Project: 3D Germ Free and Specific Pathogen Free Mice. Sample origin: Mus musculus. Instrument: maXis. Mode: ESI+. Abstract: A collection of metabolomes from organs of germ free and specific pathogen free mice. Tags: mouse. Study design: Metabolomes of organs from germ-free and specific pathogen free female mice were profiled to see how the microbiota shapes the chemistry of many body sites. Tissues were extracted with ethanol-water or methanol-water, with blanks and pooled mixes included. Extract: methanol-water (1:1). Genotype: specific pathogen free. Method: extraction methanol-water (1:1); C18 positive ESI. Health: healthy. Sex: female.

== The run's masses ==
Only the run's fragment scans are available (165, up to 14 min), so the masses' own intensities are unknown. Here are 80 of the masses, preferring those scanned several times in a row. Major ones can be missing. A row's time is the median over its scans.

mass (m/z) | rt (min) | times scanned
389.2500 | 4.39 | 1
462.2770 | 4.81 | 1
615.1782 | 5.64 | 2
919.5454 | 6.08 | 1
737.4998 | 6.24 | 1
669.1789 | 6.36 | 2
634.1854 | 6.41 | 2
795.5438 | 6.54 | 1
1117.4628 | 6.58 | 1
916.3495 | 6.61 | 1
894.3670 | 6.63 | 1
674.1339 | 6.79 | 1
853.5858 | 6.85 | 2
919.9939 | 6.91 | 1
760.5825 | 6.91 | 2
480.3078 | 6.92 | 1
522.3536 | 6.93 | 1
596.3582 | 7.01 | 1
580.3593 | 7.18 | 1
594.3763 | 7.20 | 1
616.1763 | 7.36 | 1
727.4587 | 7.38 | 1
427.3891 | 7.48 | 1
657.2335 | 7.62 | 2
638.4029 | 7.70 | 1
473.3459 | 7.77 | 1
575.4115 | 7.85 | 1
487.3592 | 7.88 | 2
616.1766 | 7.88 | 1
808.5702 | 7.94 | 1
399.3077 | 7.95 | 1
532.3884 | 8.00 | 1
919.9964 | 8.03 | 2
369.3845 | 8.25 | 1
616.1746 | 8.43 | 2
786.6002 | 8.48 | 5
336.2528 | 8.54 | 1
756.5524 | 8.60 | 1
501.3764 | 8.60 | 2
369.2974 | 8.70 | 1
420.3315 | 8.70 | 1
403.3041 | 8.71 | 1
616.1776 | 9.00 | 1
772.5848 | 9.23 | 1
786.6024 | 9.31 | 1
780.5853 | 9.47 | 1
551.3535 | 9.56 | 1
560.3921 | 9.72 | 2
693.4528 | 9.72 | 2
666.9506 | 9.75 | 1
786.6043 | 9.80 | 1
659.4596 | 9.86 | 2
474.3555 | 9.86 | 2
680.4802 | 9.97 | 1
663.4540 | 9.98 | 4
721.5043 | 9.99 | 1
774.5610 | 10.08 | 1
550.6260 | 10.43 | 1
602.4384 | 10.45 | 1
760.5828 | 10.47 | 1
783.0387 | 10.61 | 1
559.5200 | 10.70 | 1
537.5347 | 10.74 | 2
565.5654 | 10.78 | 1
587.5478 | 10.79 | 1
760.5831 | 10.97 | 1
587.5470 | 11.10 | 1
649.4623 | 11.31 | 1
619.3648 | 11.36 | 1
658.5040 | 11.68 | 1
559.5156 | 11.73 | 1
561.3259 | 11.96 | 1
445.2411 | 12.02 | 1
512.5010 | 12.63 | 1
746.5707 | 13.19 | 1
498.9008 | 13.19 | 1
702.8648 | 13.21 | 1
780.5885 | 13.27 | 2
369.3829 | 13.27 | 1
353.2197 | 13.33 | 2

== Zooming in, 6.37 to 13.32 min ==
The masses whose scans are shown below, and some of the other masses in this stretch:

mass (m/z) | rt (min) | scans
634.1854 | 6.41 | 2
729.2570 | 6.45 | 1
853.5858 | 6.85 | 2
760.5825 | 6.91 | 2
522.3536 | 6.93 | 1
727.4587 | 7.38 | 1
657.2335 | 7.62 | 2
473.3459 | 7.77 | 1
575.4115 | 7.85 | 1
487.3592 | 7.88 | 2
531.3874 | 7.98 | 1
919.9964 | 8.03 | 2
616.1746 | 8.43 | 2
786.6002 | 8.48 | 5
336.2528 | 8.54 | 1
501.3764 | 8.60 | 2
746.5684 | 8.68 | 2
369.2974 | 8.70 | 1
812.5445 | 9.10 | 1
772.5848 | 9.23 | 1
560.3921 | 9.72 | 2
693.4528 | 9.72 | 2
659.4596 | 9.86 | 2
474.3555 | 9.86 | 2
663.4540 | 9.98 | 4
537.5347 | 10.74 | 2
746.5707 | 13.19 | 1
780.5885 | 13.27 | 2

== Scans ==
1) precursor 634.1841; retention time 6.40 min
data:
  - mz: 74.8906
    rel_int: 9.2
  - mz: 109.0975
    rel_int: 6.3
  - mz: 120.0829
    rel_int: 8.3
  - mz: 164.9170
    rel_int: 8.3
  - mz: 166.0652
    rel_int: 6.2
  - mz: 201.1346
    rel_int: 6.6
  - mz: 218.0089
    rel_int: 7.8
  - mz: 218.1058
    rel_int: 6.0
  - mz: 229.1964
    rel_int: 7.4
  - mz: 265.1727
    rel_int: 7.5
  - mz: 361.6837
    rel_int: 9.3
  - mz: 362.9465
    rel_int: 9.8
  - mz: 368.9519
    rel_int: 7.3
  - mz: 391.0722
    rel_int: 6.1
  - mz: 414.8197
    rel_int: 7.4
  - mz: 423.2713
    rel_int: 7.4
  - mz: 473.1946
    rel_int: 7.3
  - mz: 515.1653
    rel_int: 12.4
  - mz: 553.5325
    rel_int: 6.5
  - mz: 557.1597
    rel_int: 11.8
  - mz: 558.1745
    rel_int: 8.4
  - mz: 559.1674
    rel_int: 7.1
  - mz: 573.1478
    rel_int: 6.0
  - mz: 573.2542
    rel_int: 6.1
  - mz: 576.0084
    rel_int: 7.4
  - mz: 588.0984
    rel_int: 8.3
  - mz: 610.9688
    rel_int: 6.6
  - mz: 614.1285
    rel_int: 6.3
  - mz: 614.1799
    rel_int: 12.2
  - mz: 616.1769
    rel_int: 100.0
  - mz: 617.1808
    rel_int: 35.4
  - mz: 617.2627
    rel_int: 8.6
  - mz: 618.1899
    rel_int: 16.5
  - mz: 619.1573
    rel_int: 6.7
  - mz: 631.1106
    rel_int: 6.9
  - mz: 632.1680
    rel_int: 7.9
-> Level 4: C26H30F3N3O12 | [M+H]+.
Fragment ions: m/z 616.1769 C26H29F3N3O11+ (H2O lost) | m/z 614.1799 C26H30F2N3O12+ (HF lost) | m/z 558.1745 C23H29FN3O12+ (C3H2F2 lost) | m/z 166.0652 C12H8N+ | m/z 120.0829 C5H11FNO+

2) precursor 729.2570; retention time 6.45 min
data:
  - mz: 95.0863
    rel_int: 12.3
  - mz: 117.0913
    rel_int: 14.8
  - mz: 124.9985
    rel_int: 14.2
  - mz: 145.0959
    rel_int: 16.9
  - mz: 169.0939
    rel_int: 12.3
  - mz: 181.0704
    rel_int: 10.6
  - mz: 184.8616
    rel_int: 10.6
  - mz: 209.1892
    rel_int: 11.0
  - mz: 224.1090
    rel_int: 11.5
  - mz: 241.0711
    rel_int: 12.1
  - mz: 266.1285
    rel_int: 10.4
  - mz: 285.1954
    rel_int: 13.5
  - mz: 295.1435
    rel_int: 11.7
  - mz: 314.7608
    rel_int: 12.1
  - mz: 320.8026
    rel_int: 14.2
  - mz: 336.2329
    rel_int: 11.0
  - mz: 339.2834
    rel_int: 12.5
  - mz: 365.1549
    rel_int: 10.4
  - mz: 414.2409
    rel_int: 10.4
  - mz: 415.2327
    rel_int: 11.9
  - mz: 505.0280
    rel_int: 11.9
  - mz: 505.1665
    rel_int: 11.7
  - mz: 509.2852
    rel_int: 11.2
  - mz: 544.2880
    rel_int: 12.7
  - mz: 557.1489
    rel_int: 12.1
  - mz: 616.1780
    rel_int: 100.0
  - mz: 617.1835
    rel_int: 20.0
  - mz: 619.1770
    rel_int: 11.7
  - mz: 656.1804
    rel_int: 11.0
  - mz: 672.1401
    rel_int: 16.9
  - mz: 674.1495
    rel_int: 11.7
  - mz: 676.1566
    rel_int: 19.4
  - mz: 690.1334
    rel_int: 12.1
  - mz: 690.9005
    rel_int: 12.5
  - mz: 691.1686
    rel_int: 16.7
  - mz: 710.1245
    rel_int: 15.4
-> Low-mass fragments fit 117.0913 C6H13O2+, 95.0863 C7H11+. No confident formula. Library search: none.

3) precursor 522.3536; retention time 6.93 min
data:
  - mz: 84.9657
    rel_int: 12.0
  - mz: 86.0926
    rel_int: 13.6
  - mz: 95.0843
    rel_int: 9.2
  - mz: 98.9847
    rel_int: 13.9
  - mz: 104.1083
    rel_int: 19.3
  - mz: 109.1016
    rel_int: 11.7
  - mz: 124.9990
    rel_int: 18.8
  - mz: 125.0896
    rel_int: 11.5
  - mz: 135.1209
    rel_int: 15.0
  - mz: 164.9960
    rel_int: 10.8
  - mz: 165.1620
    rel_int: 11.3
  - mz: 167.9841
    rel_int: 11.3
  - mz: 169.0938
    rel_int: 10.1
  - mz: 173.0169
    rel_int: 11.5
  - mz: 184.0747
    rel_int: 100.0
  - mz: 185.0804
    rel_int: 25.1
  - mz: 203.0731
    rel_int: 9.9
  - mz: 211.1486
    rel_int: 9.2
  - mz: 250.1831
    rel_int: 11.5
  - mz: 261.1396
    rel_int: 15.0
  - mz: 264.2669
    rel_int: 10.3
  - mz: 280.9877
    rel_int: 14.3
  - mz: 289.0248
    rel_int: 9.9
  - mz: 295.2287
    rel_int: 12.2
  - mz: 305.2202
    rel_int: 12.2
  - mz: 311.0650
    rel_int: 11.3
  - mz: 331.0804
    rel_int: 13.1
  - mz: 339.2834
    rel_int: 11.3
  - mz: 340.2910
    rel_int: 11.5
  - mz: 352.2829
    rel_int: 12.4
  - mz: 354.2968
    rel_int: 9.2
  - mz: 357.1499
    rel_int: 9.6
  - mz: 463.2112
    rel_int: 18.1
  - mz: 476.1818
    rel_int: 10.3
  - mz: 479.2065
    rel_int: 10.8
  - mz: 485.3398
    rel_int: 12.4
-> lysophosphatidylcholine; LPC 18:1; C26H52NO7P; [M+H]+.
Fragment ions: m/z 352.2829 C21H38NO3+ | m/z 264.2669 C18H34N+ | m/z 211.1486 C16H19+ | m/z 184.0747 C12H10NO+ | m/z 124.9990 C2H6O4P+ | m/z 109.1016 C8H13+ | m/z 98.9847 H4O4P+

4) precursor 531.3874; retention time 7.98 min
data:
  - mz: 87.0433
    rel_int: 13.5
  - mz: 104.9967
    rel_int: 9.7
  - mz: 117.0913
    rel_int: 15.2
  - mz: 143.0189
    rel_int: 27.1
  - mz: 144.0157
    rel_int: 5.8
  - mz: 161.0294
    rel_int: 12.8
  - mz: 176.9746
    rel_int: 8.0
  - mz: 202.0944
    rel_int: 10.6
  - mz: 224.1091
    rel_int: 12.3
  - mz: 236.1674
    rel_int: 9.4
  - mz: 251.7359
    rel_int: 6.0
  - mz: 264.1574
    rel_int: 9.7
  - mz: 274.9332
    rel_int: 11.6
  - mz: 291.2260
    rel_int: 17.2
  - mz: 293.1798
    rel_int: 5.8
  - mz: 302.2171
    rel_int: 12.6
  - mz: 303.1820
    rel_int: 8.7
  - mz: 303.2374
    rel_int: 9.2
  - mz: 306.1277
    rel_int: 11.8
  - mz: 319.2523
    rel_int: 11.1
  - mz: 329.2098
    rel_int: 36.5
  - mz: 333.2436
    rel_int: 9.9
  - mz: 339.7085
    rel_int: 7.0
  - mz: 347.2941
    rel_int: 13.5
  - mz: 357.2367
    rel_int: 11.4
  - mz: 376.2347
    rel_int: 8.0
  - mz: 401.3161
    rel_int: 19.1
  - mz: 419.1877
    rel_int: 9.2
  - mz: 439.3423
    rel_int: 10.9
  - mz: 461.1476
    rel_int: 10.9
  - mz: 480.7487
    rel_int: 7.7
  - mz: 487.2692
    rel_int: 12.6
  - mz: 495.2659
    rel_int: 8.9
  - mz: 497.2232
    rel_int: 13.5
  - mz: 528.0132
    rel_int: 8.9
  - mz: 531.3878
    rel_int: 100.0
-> Low-mass fragments fit 117.0913 C6H13O2+, 87.0433 C4H7O2+. No confident formula. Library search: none.

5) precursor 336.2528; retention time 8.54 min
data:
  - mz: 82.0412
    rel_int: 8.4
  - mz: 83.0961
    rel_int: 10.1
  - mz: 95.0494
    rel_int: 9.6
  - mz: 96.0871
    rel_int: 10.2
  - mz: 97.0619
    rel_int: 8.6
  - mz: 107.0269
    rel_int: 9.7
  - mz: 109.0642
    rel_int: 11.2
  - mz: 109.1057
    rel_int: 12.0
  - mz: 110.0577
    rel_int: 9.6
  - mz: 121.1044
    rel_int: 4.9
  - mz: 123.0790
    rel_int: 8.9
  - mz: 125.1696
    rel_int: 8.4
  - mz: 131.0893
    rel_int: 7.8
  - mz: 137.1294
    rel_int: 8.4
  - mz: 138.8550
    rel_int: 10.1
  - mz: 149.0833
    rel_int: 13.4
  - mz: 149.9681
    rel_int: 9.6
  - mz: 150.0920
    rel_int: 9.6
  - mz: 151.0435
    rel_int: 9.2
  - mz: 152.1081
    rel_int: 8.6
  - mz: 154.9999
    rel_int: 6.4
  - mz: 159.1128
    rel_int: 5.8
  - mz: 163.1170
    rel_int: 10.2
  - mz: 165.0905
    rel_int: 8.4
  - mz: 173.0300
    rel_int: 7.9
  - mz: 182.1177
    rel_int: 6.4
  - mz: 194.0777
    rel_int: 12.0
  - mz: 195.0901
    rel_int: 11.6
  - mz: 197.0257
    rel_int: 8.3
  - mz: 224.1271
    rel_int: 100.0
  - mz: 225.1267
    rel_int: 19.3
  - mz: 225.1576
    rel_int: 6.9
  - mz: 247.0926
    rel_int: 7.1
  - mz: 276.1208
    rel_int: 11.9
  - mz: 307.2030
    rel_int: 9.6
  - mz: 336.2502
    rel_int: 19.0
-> Ion formula C20H34NO3+; adduct and structure open.
Fragment ions: m/z 336.2502 precursor | m/z 224.1271 C12H18NO3+ | m/z 195.0901 C10H13NO3+• | m/z 182.1177 C10H16NO2+ | m/z 165.0905 C10H13O2+ | m/z 150.0920 C9H12NO+ | m/z 109.0642 C7H9O+ | m/z 95.0494 C6H7O+

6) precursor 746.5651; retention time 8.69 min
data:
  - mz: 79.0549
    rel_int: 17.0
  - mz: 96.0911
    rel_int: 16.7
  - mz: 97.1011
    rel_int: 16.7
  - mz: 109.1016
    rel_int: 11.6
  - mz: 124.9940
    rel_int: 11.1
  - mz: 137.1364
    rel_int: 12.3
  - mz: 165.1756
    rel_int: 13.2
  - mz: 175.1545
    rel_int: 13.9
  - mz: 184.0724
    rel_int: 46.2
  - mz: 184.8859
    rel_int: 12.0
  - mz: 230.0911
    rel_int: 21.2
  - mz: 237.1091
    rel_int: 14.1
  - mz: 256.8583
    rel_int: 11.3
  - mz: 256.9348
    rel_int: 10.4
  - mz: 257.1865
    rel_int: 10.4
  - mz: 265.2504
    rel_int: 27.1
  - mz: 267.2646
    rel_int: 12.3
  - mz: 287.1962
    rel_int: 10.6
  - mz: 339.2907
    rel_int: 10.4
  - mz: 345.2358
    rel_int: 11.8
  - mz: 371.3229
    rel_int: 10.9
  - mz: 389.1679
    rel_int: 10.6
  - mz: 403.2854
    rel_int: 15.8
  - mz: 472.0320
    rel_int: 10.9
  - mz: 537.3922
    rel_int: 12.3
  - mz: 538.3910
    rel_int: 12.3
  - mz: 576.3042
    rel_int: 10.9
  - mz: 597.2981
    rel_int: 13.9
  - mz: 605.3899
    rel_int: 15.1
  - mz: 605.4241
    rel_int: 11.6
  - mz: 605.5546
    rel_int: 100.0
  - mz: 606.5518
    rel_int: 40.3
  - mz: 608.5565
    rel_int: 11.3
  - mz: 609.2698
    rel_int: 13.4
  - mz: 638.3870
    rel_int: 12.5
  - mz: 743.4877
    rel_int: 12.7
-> Ion formula probably C41H81NO8P+.

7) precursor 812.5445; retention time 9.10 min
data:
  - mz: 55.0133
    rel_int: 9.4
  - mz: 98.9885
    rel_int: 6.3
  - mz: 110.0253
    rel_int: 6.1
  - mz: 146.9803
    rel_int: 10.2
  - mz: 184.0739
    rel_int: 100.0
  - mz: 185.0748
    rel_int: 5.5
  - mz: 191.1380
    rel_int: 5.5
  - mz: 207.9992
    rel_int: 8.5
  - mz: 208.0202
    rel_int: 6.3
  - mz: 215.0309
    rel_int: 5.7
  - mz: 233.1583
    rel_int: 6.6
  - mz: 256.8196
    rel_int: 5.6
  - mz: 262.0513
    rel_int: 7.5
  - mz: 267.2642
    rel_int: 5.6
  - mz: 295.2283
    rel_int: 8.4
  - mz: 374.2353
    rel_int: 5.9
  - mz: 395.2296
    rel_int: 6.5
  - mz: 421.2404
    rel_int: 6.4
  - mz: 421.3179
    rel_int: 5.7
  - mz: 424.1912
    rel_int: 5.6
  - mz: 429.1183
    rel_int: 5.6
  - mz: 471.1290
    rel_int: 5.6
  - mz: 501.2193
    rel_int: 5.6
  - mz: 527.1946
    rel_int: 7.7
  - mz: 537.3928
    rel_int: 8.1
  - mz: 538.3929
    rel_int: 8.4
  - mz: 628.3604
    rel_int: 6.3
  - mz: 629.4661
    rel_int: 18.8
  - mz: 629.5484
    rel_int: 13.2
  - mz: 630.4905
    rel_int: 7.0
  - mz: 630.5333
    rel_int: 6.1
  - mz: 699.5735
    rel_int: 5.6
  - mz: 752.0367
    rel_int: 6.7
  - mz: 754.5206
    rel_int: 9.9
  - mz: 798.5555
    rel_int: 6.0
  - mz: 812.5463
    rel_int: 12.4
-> A weak lead: PC 36:5;O2, C44H78NO10P, [M+H]+.
Fragment ions: m/z 812.5463 precursor | m/z 630.5333 C36H72NO7+ | m/z 629.5484 C41H73O4+ | m/z 628.3604 C32H55NO9P+ | m/z 537.3928 C28H58O7P+ | m/z 421.3179 C22H45O7+ | m/z 295.2283 C18H31O3+ | m/z 215.0309 C5H12O7P+ | m/z 184.0739 C5H15NO4P+ | m/z 146.9803 C3HNO6+•

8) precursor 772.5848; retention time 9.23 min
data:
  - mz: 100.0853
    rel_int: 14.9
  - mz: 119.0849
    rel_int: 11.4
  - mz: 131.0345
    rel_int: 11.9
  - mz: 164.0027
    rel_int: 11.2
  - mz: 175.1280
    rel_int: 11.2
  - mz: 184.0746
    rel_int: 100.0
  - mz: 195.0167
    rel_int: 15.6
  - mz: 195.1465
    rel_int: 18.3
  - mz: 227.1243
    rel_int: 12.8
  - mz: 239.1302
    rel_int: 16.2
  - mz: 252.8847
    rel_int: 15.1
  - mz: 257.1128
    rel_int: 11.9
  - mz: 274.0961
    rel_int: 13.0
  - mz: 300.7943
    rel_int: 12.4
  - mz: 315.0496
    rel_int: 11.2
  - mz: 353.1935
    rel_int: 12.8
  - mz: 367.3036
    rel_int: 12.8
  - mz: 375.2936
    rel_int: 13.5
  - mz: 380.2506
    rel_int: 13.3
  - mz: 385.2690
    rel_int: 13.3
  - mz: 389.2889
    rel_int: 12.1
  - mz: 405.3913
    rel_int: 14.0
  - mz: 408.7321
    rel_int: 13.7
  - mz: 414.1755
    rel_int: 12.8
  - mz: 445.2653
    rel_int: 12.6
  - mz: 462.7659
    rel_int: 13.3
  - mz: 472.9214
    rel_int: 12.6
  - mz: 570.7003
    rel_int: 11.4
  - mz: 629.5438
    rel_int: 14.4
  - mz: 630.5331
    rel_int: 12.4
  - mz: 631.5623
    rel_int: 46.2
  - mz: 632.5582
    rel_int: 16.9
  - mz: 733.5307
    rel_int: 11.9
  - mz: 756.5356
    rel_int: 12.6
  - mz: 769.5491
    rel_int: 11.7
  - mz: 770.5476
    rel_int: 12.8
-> Ion formula probably C43H83NO8P+.

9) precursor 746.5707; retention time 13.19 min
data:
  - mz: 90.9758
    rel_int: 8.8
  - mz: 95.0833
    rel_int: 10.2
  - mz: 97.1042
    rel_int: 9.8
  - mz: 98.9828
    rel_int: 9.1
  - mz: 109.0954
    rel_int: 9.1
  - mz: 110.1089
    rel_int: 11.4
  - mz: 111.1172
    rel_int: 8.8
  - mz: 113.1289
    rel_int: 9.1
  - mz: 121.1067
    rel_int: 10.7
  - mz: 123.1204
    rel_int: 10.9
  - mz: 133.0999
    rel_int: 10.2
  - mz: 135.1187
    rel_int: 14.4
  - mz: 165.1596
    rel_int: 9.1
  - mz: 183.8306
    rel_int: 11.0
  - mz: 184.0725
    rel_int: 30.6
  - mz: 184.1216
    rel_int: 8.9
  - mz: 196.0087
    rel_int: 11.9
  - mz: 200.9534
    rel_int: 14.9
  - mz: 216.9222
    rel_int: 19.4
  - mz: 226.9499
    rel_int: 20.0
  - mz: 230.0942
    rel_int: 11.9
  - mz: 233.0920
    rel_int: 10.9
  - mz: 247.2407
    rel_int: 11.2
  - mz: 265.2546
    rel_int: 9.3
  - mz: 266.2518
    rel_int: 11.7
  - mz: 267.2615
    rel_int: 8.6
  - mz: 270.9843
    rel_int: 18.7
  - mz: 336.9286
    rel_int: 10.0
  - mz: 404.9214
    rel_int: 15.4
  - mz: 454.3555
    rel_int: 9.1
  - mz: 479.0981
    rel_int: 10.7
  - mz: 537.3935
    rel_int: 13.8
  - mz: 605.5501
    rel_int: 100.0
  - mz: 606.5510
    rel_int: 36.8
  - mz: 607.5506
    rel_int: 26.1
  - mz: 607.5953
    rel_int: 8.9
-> Ion formula C41H81NO8P+; adduct and structure open.
Fragment ions: m/z 605.5501 C39H73O4+ | m/z 537.3935 C28H58O7P+ | m/z 454.3555 C26H48NO5+ | m/z 247.2407 C18H31+ | m/z 230.0942 C10H17NO3P+ | m/z 184.0725 C5H15NO4P+ | m/z 111.1172 C8H15+

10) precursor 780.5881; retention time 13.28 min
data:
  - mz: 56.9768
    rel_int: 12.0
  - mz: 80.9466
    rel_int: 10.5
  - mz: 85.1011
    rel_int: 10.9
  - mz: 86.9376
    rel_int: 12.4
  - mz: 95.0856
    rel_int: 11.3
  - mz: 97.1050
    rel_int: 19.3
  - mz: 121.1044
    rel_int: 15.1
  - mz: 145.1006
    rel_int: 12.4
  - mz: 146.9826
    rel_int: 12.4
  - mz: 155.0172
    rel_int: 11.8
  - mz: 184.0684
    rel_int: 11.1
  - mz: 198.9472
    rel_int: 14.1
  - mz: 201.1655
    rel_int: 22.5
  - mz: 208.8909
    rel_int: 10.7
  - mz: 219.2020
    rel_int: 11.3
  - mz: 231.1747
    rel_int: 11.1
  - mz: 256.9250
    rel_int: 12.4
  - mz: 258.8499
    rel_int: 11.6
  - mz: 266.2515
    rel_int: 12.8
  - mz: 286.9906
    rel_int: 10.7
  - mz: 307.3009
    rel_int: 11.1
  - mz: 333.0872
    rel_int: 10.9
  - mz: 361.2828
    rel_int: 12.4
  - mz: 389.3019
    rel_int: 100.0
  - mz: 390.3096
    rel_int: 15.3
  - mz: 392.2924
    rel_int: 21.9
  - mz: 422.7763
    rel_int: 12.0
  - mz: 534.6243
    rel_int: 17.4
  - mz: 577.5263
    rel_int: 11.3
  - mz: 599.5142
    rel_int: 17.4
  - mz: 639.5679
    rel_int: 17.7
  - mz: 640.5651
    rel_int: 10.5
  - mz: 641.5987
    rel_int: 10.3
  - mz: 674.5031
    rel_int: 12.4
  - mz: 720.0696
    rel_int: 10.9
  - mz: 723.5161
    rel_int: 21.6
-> Ion formula probably C45H83NO7P+.

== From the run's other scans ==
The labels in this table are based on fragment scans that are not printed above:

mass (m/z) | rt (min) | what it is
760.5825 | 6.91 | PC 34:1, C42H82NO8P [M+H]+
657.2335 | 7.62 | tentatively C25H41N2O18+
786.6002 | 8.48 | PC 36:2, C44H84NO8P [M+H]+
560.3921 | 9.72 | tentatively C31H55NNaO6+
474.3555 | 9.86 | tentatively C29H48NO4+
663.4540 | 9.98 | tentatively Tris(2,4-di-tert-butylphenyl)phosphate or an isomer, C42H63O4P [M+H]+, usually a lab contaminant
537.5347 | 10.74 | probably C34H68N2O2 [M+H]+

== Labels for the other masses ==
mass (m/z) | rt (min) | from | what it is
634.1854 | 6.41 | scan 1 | probably C26H30F3N3O12 [M+H]+
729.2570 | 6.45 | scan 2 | no label
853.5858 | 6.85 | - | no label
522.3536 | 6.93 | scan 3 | LPC 18:1, C26H52NO7P [M+H]+
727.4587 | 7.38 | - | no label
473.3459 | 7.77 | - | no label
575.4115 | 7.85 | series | likely a PEG-type polymer or detergent, in a series with steps of C2H4O
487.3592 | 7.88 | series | likely a PEG-type polymer or detergent, in a series with steps of C2H4O
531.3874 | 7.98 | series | likely a PEG-type polymer or detergent, in a series with steps of C2H4O
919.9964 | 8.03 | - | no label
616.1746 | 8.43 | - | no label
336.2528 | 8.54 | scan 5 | C20H34NO3+
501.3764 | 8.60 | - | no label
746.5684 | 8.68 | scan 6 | tentatively C41H81NO8P+
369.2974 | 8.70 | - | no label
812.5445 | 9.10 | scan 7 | tentatively PC 36:5;O2, C44H78NO10P [M+H]+
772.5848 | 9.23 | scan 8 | tentatively C43H83NO8P+
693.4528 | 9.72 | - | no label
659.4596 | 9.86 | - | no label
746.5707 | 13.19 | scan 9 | C41H81NO8P+
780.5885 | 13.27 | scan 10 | tentatively C45H83NO7P+